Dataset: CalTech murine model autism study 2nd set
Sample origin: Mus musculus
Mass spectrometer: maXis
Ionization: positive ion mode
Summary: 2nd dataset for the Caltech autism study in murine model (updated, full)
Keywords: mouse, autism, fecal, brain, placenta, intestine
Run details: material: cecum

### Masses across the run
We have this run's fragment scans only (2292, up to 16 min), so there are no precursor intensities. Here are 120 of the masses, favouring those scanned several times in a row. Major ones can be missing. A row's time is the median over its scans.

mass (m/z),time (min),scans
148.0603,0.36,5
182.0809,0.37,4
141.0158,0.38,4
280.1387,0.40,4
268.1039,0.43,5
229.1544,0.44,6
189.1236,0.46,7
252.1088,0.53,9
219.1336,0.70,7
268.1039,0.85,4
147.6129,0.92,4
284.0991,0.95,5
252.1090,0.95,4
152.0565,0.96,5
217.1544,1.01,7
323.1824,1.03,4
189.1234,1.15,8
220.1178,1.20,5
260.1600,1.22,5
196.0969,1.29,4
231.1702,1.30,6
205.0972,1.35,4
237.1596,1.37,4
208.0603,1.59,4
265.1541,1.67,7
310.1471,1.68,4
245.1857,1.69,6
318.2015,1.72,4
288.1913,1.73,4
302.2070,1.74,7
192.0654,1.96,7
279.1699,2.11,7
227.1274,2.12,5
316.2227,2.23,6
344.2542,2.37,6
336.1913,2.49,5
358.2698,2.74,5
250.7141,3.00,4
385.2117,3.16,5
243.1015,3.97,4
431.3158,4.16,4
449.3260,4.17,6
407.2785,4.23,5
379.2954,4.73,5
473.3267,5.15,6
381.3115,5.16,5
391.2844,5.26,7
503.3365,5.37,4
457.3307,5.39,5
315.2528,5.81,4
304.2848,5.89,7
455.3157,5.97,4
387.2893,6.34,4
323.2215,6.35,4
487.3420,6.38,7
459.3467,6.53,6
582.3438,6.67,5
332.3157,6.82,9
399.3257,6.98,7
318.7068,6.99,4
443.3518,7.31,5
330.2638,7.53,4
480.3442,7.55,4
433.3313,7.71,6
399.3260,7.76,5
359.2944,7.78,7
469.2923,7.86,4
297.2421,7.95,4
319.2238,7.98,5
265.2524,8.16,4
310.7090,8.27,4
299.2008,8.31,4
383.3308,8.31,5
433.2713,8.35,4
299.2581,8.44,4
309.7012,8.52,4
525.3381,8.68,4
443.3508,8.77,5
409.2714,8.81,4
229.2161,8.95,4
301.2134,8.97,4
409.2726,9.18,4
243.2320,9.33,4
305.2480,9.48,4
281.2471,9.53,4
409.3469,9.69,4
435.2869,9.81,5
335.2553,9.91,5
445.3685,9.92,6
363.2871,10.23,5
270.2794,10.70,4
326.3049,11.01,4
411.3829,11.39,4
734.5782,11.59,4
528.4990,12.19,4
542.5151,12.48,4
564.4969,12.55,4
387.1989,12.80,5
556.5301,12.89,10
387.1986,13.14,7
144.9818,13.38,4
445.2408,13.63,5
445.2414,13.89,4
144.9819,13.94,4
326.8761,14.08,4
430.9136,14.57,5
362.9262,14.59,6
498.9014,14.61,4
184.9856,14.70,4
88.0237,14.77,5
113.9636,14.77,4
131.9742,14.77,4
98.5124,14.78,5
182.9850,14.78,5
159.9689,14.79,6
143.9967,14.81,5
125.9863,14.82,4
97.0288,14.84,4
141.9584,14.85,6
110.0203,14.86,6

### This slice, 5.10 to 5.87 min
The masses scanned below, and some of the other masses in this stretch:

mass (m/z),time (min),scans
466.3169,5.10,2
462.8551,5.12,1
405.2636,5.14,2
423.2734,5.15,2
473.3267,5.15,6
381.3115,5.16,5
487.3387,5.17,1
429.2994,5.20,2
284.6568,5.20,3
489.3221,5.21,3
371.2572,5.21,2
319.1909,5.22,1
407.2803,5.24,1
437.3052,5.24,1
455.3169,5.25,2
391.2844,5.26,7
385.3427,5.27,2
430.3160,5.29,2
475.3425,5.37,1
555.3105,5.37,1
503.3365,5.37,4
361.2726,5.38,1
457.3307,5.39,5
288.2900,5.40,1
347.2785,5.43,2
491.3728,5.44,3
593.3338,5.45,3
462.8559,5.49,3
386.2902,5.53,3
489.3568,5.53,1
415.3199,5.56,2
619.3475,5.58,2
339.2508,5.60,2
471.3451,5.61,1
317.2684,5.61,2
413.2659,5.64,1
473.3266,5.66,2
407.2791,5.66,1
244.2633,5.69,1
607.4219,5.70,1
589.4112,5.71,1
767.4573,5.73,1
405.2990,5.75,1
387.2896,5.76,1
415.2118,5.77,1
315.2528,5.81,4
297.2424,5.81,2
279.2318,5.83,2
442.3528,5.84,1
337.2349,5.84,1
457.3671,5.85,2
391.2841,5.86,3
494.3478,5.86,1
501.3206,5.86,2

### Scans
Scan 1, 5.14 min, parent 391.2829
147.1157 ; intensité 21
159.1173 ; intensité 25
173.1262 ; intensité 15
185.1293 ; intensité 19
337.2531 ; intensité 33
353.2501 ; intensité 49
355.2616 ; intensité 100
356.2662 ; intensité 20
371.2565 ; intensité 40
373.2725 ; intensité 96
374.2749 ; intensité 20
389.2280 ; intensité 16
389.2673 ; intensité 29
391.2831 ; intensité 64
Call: Ion formula C24H39O4+; adduct and structure open. Likely class: Steroids and steroid derivatives.
Annotated peaks:
- 147.1157 C11H15+
- 159.1173 C12H15+
- 337.2531 C24H33O+ loss of 3 H2O
- 355.2616 C24H35O2+ loss of 2 H2O
- 373.2725 C24H37O3+ loss of H2O
- 391.2831 C24H39O4+ precursor

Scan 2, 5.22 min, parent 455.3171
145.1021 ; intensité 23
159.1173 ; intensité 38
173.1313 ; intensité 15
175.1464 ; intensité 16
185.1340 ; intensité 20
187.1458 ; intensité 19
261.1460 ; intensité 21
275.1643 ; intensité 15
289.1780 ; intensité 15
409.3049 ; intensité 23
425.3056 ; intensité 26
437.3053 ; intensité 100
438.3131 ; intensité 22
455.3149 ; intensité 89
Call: Ion formula C29H43O4+; adduct and structure open.
Annotated peaks:
- 145.1021 C11H13+
- 159.1173 C12H15+
- 173.1313 C13H17+
- 185.1340 C14H17+
- 275.1643 C17H23O3+
- 289.1780 C18H25O3+
- 425.3056 C28H41O3+ loss of CH2O
- 437.3053 C29H41O3+ loss of H2O
- 438.3131 C29H42O3+•
- 455.3149 C29H43O4+ precursor

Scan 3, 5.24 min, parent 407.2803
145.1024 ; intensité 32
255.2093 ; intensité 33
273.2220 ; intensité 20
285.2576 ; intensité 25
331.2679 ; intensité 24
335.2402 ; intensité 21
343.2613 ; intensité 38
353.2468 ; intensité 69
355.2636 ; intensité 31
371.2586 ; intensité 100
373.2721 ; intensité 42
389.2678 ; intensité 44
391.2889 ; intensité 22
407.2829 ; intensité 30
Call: Ion formula C24H39O5+; adduct and structure open.
Annotated peaks:
- 145.1024 C11H13+
- 255.2093 C19H27+
- 273.2220 C19H29O+
- 285.2576 C21H33+
- 343.2613 C23H35O2+ loss of CH2O2 + H2O
- 353.2468 C24H33O2+ loss of 3 H2O
- 371.2586 C24H35O3+ loss of 2 H2O
- 389.2678 C24H37O4+ loss of H2O
- 407.2829 C24H39O5+ precursor

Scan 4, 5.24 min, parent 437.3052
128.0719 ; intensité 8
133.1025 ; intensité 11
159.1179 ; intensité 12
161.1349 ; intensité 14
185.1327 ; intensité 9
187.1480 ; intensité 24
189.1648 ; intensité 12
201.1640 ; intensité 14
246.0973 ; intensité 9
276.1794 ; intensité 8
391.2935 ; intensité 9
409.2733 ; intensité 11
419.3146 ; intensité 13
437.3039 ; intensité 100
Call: Ion formula C29H41O3+; adduct and structure open.

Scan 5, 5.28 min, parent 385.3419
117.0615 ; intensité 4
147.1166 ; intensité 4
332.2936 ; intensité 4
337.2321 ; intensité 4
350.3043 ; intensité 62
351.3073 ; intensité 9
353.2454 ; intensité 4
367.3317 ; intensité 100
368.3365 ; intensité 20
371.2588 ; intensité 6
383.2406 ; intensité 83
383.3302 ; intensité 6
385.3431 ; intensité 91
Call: Ion formula probably C22H45N2O3+.
Annotated peaks:
- 147.1166 C11H15+
- 332.2936 C22H38NO+ loss of 2 H2O + NH3
- 350.3043 C22H40NO2+ loss of H2O + NH3
- 367.3317 C22H43N2O2+ loss of H2O
- 385.3431 C22H45N2O3+ precursor

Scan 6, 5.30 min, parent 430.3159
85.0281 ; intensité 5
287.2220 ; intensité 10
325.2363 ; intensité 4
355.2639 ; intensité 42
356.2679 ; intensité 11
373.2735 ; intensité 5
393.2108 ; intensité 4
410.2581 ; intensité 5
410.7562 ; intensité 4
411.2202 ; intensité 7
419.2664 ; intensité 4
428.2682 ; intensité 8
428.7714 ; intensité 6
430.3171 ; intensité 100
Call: Ion formula probably C23H44NO6+. This scan alone may not settle the call.

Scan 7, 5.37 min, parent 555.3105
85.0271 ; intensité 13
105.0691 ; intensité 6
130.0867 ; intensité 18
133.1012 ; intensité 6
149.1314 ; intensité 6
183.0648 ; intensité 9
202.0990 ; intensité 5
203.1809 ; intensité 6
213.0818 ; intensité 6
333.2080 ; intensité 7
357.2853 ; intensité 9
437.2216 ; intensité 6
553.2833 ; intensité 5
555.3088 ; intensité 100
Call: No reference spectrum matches. No confident formula. Fragments with one fitting formula: 133.1012 C10H13+.

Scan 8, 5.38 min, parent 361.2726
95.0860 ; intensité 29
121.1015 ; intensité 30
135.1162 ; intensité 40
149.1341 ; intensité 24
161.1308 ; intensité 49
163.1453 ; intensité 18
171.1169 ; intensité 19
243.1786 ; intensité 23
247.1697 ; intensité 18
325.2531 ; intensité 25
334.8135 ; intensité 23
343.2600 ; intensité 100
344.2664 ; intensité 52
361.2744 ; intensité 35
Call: Ion formula C23H37O3+; adduct and structure open. Much of the strong signal is not assigned to this ion.

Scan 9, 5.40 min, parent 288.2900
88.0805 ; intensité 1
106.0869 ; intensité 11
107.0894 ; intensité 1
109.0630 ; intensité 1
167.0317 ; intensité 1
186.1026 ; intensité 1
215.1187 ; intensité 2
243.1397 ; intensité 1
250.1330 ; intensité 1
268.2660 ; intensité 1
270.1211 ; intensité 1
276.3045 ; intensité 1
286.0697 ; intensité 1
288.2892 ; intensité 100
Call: Ion formula C17H38NO2+; adduct and structure open.
Annotated peaks:
- 106.0869 C4H12NO2+
- 288.2892 C17H38NO2+ precursor

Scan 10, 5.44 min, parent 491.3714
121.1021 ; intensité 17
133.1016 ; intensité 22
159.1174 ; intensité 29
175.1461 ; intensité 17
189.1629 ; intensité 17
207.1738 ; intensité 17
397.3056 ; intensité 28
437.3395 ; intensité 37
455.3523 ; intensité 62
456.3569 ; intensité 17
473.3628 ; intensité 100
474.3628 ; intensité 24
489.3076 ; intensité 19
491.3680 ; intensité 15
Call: Ion formula probably C30H51O5+.
Annotated peaks:
- 121.1021 C9H13+
- 133.1016 C10H13+
- 159.1174 C12H15+
- 189.1629 C14H21+
- 207.1738 C14H23O+
- 437.3395 C30H45O2+ loss of 3 H2O
- 455.3523 C30H47O3+ loss of 2 H2O
- 473.3628 C30H49O4+ loss of H2O
- 491.3680 C30H51O5+ precursor

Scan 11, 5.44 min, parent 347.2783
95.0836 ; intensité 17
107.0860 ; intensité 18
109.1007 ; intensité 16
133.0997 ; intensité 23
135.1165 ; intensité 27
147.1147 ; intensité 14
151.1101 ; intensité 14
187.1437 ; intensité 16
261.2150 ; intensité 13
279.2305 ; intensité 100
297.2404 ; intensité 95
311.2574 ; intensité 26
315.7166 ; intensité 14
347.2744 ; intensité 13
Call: Ion formula probably C19H39O5+. This scan alone may not settle the call.
Annotated peaks:
- 107.0860 C8H11+
- 109.1007 C8H13+
- 135.1165 C10H15+
- 279.2305 C18H31O2+
- 297.2404 C18H33O3+
- 311.2574 C19H35O3+ loss of 2 H2O
Possible structures for C19H38O5 [M+H]+ (probability):
- methyl 9,10,18-trihydroxyoctadecanoate, COC(=O)CCCCCCCC(O)C(O)CCCCCCCCO: 0.12
- methyl 9,10,11-trihydroxyoctadecanoate, CCCCCCCC(O)C(O)C(O)CCCCCCCC(=O)OC: 0.06
- methyl 9,10,12-trihydroxyoctadecanoate, CCCCCCC(O)CC(O)C(O)CCCCCCCC(=O)OC: 0.05
- 9,18-dihydroxy-10-methoxyoctadecanoic acid, COC(CCCCCCCCO)C(O)CCCCCCCC(=O)O: 0.05
- 10,18-dihydroxy-9-methoxyoctadecanoic acid, COC(CCCCCCCC(=O)O)C(O)CCCCCCCCO: 0.04
- something else: 0.68

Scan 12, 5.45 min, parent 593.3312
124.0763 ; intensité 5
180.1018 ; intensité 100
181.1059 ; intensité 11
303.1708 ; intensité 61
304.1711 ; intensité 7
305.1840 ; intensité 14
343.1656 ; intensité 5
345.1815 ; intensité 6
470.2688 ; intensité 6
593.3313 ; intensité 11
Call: [M+H]+ of C33H44N4O6; best candidate, uncertain: Urobilinogen, CCC1=C(C)C(Cc2[nH]c(Cc3[nH]c(CC4NC(=O)C(C)=C4CC)c(C)c3CCC(=O)O)c(CCC(=O)O)c2C)NC1=O. Likely class: Tetrapyrroles and derivatives.
Annotated peaks:
- 124.0763 C7H10NO+
- 180.1018 C10H14NO2+
- 303.1708 C17H23N2O3+
- 304.1711 C21H22NO+
- 343.1656 C19H23N2O4+
- 345.1815 C19H25N2O4+
- 593.3313 C33H45N4O6+ precursor
Possible structures for C33H44N4O6 [M+H]+ (probability):
- Urobilinogen, CCC1=C(C)C(Cc2[nH]c(Cc3[nH]c(CC4NC(=O)C(C)=C4CC)c(C)c3CCC(=O)O)c(CCC(=O)O)c2C)NC1=O: 0.63
- CCC1=C(C)C(Cc2[nH]c(Cc3[nH]c(CC4NC(=O)C(CC)=C4C)c(C)c3CCC(=O)O)c(CCC(=O)O)c2C)NC1=O: 0.06
- something else: 0.31

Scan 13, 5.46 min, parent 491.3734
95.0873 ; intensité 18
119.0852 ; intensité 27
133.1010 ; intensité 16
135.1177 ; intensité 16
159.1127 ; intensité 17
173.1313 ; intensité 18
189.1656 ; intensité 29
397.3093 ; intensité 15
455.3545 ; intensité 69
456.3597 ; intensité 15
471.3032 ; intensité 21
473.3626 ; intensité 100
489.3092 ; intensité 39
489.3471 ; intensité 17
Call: Ion formula C30H51O5+; adduct and structure open.
Annotated peaks:
- 119.0852 C9H11+
- 133.1010 C10H13+
- 135.1177 C10H15+
- 173.1313 C13H17+
- 397.3093 C27H41O2+
- 455.3545 C30H47O3+ loss of 2 H2O
- 473.3626 C30H49O4+ loss of H2O

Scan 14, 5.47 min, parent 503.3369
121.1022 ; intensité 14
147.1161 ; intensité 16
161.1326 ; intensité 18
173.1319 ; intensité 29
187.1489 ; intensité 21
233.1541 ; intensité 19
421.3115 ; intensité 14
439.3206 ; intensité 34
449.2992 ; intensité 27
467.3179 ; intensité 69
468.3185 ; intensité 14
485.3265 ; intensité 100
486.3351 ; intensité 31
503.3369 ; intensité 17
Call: Ion formula C30H47O6+; adduct and structure open. Likely class: Prenol lipids.
Annotated peaks:
- 121.1022 C9H13+
- 147.1161 C11H15+
- 161.1326 C12H17+
- 173.1319 C13H17+
- 187.1489 C14H19+
- 233.1541 C15H21O2+
- 421.3115 C29H41O2+
- 439.3206 C29H43O3+ loss of CH2O2 + H2O
- 467.3179 C30H43O4+ loss of 2 H2O
- 485.3265 C30H45O5+ loss of H2O
- 486.3351 C30H46O5+•
- 503.3369 C30H47O6+ precursor

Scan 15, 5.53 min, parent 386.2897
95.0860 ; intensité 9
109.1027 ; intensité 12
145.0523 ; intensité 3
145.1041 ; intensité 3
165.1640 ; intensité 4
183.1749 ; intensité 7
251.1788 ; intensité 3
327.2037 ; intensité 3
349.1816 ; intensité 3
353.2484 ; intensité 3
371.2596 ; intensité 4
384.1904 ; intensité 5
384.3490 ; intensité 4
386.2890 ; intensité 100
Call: Ion formula probably C21H40NO5+.

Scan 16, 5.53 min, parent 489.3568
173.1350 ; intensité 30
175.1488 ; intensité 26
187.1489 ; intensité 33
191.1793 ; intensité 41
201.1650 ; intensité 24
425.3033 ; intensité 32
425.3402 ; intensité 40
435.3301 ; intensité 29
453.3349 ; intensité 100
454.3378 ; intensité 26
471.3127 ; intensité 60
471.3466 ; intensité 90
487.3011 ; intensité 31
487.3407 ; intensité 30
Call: Ion formula C30H49O5+; adduct and structure open.
Annotated peaks:
- 175.1488 C13H19+
- 187.1489 C14H19+
- 191.1793 C14H23+
- 201.1650 C15H21+
- 425.3033 C28H41O3+
- 425.3402 C29H45O2+ loss of CH2O2 + H2O
- 453.3349 C30H45O3+ loss of 2 H2O
- 471.3466 C30H47O4+ loss of H2O

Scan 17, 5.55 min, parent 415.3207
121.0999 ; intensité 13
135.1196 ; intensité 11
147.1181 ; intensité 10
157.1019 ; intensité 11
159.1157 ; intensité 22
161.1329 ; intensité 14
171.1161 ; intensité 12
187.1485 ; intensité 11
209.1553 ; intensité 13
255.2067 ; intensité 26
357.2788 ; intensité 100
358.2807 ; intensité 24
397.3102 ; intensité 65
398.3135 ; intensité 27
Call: Ion formula C27H43O3+; adduct and structure open. Likely class: Steroids and steroid derivatives.
Annotated peaks:
- 147.1181 C11H15+
- 157.1019 C12H13+
- 159.1157 C12H15+
- 161.1329 C12H17+
- 171.1161 C13H15+
- 187.1485 C14H19+
- 209.1553 C13H21O2+
- 357.2788 C24H37O2+ loss of C3H6O
- 397.3102 C27H41O2+ loss of H2O

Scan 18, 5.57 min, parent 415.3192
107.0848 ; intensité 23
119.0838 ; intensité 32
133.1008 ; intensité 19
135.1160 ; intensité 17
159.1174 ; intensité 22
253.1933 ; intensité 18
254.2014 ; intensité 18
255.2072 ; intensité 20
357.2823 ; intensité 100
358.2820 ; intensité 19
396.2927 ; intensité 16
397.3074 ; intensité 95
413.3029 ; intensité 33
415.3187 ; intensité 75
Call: Ion formula probably C27H43O3+.

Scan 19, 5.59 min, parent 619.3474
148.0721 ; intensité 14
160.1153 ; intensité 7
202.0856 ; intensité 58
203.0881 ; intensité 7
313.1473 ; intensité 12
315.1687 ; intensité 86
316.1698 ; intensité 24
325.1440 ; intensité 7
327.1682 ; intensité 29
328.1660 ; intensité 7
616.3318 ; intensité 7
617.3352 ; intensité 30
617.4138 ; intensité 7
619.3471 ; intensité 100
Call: [M+Na]+ of C33H48N4O6; best candidate, uncertain: Stercobilinogen, CCC1C(=O)NC(Cc2[nH]c(Cc3[nH]c(CC4NC(=O)C(C)C4CC)c(C)c3CCC(=O)O)c(CCC(=O)O)c2C)C1C. Likely class: Tetrapyrroles and derivatives.
Annotated peaks:
- 148.0721 C4H10N3O3+
- 202.0856 C12H12NO2+
- 619.3471 C33H48N4NaO6+ precursor
Possible structures for C33H48N4O6 [M+Na]+ (probability):
- Stercobilinogen, CCC1C(=O)NC(Cc2[nH]c(Cc3[nH]c(CC4NC(=O)C(C)C4CC)c(C)c3CCC(=O)O)c(CCC(=O)O)c2C)C1C: 0.64
- something else: 0.36

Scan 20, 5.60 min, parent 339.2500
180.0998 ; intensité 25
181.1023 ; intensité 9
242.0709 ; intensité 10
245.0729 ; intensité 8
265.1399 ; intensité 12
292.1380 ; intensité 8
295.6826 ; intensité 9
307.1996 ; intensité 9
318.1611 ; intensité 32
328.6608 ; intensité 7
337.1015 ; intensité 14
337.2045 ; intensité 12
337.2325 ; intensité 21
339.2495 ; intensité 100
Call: Ion formula C18H36NaO4+; adduct and structure open. This ion alone may not settle the call.

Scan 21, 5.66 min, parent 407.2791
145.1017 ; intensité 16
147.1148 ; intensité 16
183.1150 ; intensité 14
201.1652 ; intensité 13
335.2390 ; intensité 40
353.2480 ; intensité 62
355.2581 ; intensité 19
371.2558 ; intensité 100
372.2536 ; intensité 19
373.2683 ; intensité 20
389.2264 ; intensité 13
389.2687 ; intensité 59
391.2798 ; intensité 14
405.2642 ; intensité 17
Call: Ion formula C24H39O5+; adduct and structure open. Likely class: Steroids and steroid derivatives.
Annotated peaks:
- 145.1017 C11H13+
- 201.1652 C15H21+
- 335.2390 C24H31O+
- 353.2480 C24H33O2+ loss of 3 H2O
- 371.2558 C24H35O3+ loss of 2 H2O
- 389.2687 C24H37O4+ loss of H2O

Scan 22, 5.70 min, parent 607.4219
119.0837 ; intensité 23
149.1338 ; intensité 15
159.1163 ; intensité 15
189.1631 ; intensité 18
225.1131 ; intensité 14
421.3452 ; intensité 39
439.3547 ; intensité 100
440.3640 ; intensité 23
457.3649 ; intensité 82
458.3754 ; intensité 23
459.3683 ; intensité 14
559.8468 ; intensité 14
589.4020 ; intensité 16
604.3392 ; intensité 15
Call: Ion formula probably C35H59O8+.
Annotated peaks:
- 159.1163 C12H15+
- 189.1631 C14H21+
- 225.1131 C12H17O4+
- 439.3547 C30H47O2+
- 440.3640 C30H48O2+•
- 457.3649 C30H49O3+
- 458.3754 C30H50O3+•
Possible structures for C35H58O8 [M+H]+ (probability):
- CC1(C)CC2C3=CCC4C5(C)CCC(O)C(C)(CO)C5CCC4(C)C3(C)CCC2(C)C(OC2OCC(O)C(O)C2O)C1O: 0.09
- CC1(C)CC2C3=CCC4C5(C)CCC(O)C(C)(C)C5CCC4(C)C3(C)CCC2(COC2OCC(O)C(O)C2O)C(O)C1O: 0.03
- something else: 0.88

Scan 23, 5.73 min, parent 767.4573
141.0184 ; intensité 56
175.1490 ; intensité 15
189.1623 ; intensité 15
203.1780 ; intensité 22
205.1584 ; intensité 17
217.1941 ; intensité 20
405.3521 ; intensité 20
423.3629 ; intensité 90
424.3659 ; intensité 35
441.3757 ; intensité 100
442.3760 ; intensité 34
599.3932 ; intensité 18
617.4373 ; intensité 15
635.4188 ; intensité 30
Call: [M+H]+ of C41H66O13; a weak lead is Soyasaponin IV, CC1(C)CC(O)C2(C)CCC3(C)C(=CCC4C5(C)CCC(OC6OC(C(=O)O)C(O)C(O)C6OC6OCC(O)C(O)C6O)C(C)(CO)C5CCC43C)C2C1 or something close to it.
Annotated peaks:
- 141.0184 C6H5O4+
- 175.1490 C13H19+
- 203.1780 C15H23+
- 205.1584 C14H21O+
- 217.1941 C16H25+
- 405.3521 C30H45+
- 423.3629 C30H47O+
- 441.3757 C30H49O2+
- 599.3932 C36H55O7+
- 617.4373 C37H61O7+
- 635.4188 C36H59O9+
Possible structures for C41H66O13 [M+H]+ (probability):
- Soyasaponin IV, CC1(C)CC(O)C2(C)CCC3(C)C(=CCC4C5(C)CCC(OC6OC(C(=O)O)C(O)C(O)C6OC6OCC(O)C(O)C6O)C(C)(CO)C5CCC43C)C2C1: 0.16
- something else: 0.84

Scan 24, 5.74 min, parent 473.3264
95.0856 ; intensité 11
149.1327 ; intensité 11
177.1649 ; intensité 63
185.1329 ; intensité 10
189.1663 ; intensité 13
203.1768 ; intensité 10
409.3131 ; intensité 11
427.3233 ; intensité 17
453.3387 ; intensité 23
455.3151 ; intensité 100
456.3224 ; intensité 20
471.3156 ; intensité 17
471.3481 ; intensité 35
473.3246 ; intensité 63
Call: Ion formula C29H45O5+; adduct and structure open.
Annotated peaks:
- 95.0856 C7H11+
- 149.1327 C11H17+
- 177.1649 C13H21+
- 185.1329 C14H17+
- 409.3131 C28H41O2+ loss of CH2O2 + H2O
- 427.3233 C28H43O3+ loss of CH2O2
- 455.3151 C29H43O4+ loss of H2O
- 456.3224 C29H44O4+•
- 473.3246 C29H45O5+ precursor

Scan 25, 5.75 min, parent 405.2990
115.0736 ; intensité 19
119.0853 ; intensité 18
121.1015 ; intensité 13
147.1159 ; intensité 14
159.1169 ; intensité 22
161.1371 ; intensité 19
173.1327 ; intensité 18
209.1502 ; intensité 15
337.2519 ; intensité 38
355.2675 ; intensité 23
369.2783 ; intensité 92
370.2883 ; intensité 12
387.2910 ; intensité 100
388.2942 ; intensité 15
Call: Likely formula C25H40O4 ([M+H]+, ion C25H41O4+). Likely class: Steroids and steroid derivatives.
Annotated peaks:
- 119.0853 C9H11+
- 121.1015 C9H13+
- 147.1159 C11H15+
- 159.1169 C12H15+
- 173.1327 C13H17+
- 337.2519 C24H33O+
- 369.2783 C25H37O2+ loss of 2 H2O
- 370.2883 C25H38O2+•
- 387.2910 C25H39O3+ loss of H2O

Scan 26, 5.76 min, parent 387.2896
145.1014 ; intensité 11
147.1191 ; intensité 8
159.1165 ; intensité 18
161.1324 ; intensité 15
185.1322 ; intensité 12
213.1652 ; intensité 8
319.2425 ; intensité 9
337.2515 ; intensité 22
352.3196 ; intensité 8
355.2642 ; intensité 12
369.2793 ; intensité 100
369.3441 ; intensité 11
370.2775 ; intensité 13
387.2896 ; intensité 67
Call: Appears at about the same time as scan 25, and the two masses fit one molecule, C25H40O4, as [M+H]+ there and [M+H-H2O]+ here. The ion is then C25H39O3+.
Annotated peaks:
- 145.1014 C11H13+
- 159.1165 C12H15+
- 161.1324 C12H17+
- 185.1322 C14H17+
- 213.1652 C16H21+
- 319.2425 C24H31+
- 337.2515 C24H33O+
- 355.2642 C24H35O2+ loss of CH4O
- 369.2793 C25H37O2+ loss of H2O
- 387.2896 C25H39O3+ precursor

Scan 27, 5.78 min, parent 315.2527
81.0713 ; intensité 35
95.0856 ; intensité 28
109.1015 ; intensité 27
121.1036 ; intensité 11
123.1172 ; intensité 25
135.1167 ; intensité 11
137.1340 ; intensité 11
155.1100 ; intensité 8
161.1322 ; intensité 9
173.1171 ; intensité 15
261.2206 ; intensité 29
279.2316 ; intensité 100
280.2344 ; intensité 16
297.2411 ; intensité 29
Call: Ion formula C18H35O4+; adduct and structure open.
Annotated peaks:
- 95.0856 C7H11+
- 109.1015 C8H13+
- 123.1172 C9H15+
- 135.1167 C10H15+
- 161.1322 C12H17+
- 173.1171 C9H17O3+
- 261.2206 C18H29O+ loss of 3 H2O
- 279.2316 C18H31O2+ loss of 2 H2O
- 297.2411 C18H33O3+ loss of H2O

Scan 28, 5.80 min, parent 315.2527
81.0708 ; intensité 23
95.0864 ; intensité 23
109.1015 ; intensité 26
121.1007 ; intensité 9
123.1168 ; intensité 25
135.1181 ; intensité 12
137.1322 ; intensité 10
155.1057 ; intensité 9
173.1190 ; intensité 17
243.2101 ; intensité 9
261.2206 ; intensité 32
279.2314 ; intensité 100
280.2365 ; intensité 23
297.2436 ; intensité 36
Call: Ion formula C18H35O4+; adduct and structure open.
Annotated peaks:
- 81.0708 C6H9+
- 95.0864 C7H11+
- 109.1015 C8H13+
- 121.1007 C9H13+
- 123.1168 C9H15+
- 135.1181 C10H15+
- 137.1322 C10H17+
- 155.1057 C9H15O2+
- 243.2101 C18H27+
- 261.2206 C18H29O+ loss of 3 H2O
- 279.2314 C18H31O2+ loss of 2 H2O
- 297.2436 C18H33O3+ loss of H2O

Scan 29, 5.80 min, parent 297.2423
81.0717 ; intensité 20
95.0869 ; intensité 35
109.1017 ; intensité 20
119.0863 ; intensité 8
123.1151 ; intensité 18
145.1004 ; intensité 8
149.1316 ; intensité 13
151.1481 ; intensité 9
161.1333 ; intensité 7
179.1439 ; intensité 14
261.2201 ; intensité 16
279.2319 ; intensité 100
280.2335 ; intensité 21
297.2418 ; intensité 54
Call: Ion formula C18H33O3+; adduct and structure open.
Annotated peaks:
- 109.1017 C8H13+
- 119.0863 C9H11+
- 145.1004 C11H13+
- 149.1316 C11H17+
- 151.1481 C11H19+
- 161.1333 C12H17+
- 179.1439 C12H19O+
- 261.2201 C18H29O+ loss of 2 H2O
- 279.2319 C18H31O2+ loss of H2O
- 297.2418 C18H33O3+ precursor

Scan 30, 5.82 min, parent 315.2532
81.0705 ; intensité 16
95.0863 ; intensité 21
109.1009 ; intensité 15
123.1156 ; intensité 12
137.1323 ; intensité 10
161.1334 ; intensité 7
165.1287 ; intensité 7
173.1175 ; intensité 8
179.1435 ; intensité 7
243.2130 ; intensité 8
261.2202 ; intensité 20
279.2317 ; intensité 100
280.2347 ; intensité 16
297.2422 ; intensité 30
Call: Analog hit: FA 18:2;O | [M+H]+ | delta +18.0106 | +H2O. (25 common, 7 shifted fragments) Ion formula C18H35O4+. Treat the relationship as a lead only.
Annotated peaks:
- 81.0705 C6H9+
- 95.0863 C7H11+
- 109.1009 C8H13+
- 137.1323 C10H17+
- 161.1334 C12H17+
- 165.1287 C11H17O+
- 261.2202 C18H29O+ loss of 3 H2O
- 279.2317 C18H31O2+ loss of 2 H2O
- 297.2422 C18H33O3+ loss of H2O

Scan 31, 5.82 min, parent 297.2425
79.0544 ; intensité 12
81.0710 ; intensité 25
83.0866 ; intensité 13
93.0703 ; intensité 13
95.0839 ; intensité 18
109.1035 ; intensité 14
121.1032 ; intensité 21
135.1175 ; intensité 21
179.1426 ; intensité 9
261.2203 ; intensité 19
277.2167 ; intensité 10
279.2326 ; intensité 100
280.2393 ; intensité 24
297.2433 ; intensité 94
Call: Ion formula C18H33O3+; adduct and structure open.
Annotated peaks:
- 79.0544 C6H7+
- 81.0710 C6H9+
- 83.0866 C6H11+
- 93.0703 C7H9+
- 135.1175 C10H15+
- 179.1426 C12H19O+
- 261.2203 C18H29O+ loss of 2 H2O
- 279.2326 C18H31O2+ loss of H2O
- 297.2433 C18H33O3+ precursor

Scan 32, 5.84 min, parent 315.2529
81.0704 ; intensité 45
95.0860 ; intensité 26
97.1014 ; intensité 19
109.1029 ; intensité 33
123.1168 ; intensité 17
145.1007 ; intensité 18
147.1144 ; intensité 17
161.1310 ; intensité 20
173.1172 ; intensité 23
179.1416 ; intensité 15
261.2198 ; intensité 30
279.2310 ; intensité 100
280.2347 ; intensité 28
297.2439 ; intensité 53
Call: Ion formula C18H35O4+; adduct and structure open.
Annotated peaks:
- 81.0704 C6H9+
- 95.0860 C7H11+
- 97.1014 C7H13+
- 123.1168 C9H15+
- 145.1007 C11H13+
- 173.1172 C9H17O3+
- 261.2198 C18H29O+ loss of 3 H2O
- 279.2310 C18H31O2+ loss of 2 H2O
- 297.2439 C18H33O3+ loss of H2O

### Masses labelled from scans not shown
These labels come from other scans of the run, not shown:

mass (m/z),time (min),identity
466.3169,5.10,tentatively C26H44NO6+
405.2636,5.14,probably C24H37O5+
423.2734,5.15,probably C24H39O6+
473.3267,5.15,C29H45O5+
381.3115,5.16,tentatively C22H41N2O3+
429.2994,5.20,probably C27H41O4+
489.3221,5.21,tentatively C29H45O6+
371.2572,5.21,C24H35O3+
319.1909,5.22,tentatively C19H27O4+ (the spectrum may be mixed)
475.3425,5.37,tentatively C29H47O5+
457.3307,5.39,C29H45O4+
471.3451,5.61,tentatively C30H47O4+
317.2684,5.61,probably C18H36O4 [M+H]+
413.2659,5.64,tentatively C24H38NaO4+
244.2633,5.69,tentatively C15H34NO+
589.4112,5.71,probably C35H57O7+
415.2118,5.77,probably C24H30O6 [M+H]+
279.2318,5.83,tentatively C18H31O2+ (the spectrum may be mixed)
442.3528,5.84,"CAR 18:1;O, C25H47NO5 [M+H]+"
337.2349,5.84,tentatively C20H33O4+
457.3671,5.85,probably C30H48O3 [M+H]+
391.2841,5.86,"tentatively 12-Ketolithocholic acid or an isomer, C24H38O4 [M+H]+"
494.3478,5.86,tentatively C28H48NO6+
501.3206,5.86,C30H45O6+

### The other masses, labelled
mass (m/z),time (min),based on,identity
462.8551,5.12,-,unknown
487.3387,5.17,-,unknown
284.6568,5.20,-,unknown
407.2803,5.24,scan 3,C24H39O5+
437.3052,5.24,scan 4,probably C29H41O3+
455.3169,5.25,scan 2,C29H43O4+
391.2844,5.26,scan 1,C24H39O4+
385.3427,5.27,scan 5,tentatively C22H45N2O3+
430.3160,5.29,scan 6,tentatively C23H44NO6+
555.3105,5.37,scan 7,unknown
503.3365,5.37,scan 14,C30H47O6+
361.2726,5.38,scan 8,probably C23H37O3+ (the spectrum may be mixed)
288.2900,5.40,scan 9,C17H38NO2+
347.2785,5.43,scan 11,tentatively C19H39O5+
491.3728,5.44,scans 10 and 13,tentatively C30H51O5+
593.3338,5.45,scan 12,"tentatively Urobilinogen, C33H44N4O6 [M+H]+"
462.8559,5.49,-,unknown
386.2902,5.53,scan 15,tentatively C21H40NO5+
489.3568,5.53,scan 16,C30H49O5+
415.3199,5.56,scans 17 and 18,C27H43O3+
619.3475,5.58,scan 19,"tentatively Stercobilinogen, C33H48N4O6 [M+Na]+"
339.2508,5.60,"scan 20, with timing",probably [M+Na]+ of the molecule that gives 317.2684 (C18H36O4)
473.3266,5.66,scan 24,C29H45O5+
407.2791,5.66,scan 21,C24H39O5+
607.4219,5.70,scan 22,tentatively C35H59O8+
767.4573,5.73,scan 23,"tentatively Soyasaponin IV or an isomer, C41H66O13 [M+H]+"
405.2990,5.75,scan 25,probably C25H40O4 [M+H]+
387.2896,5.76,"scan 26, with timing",probably [M+H-H2O]+ of the molecule that gives 405.2990 (C25H40O4)
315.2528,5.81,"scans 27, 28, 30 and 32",C18H35O4+
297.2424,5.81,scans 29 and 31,C18H33O3+

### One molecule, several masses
- At 5.61 min, 2 masses probably come from one molecule, C18H36O4: 317.2684 [M+H]+ and 339.2508 [M+Na]+.
- At 5.75 min, 2 masses probably come from one molecule, C25H40O4: 405.2990 [M+H]+ and 387.2896 [M+H-H2O]+.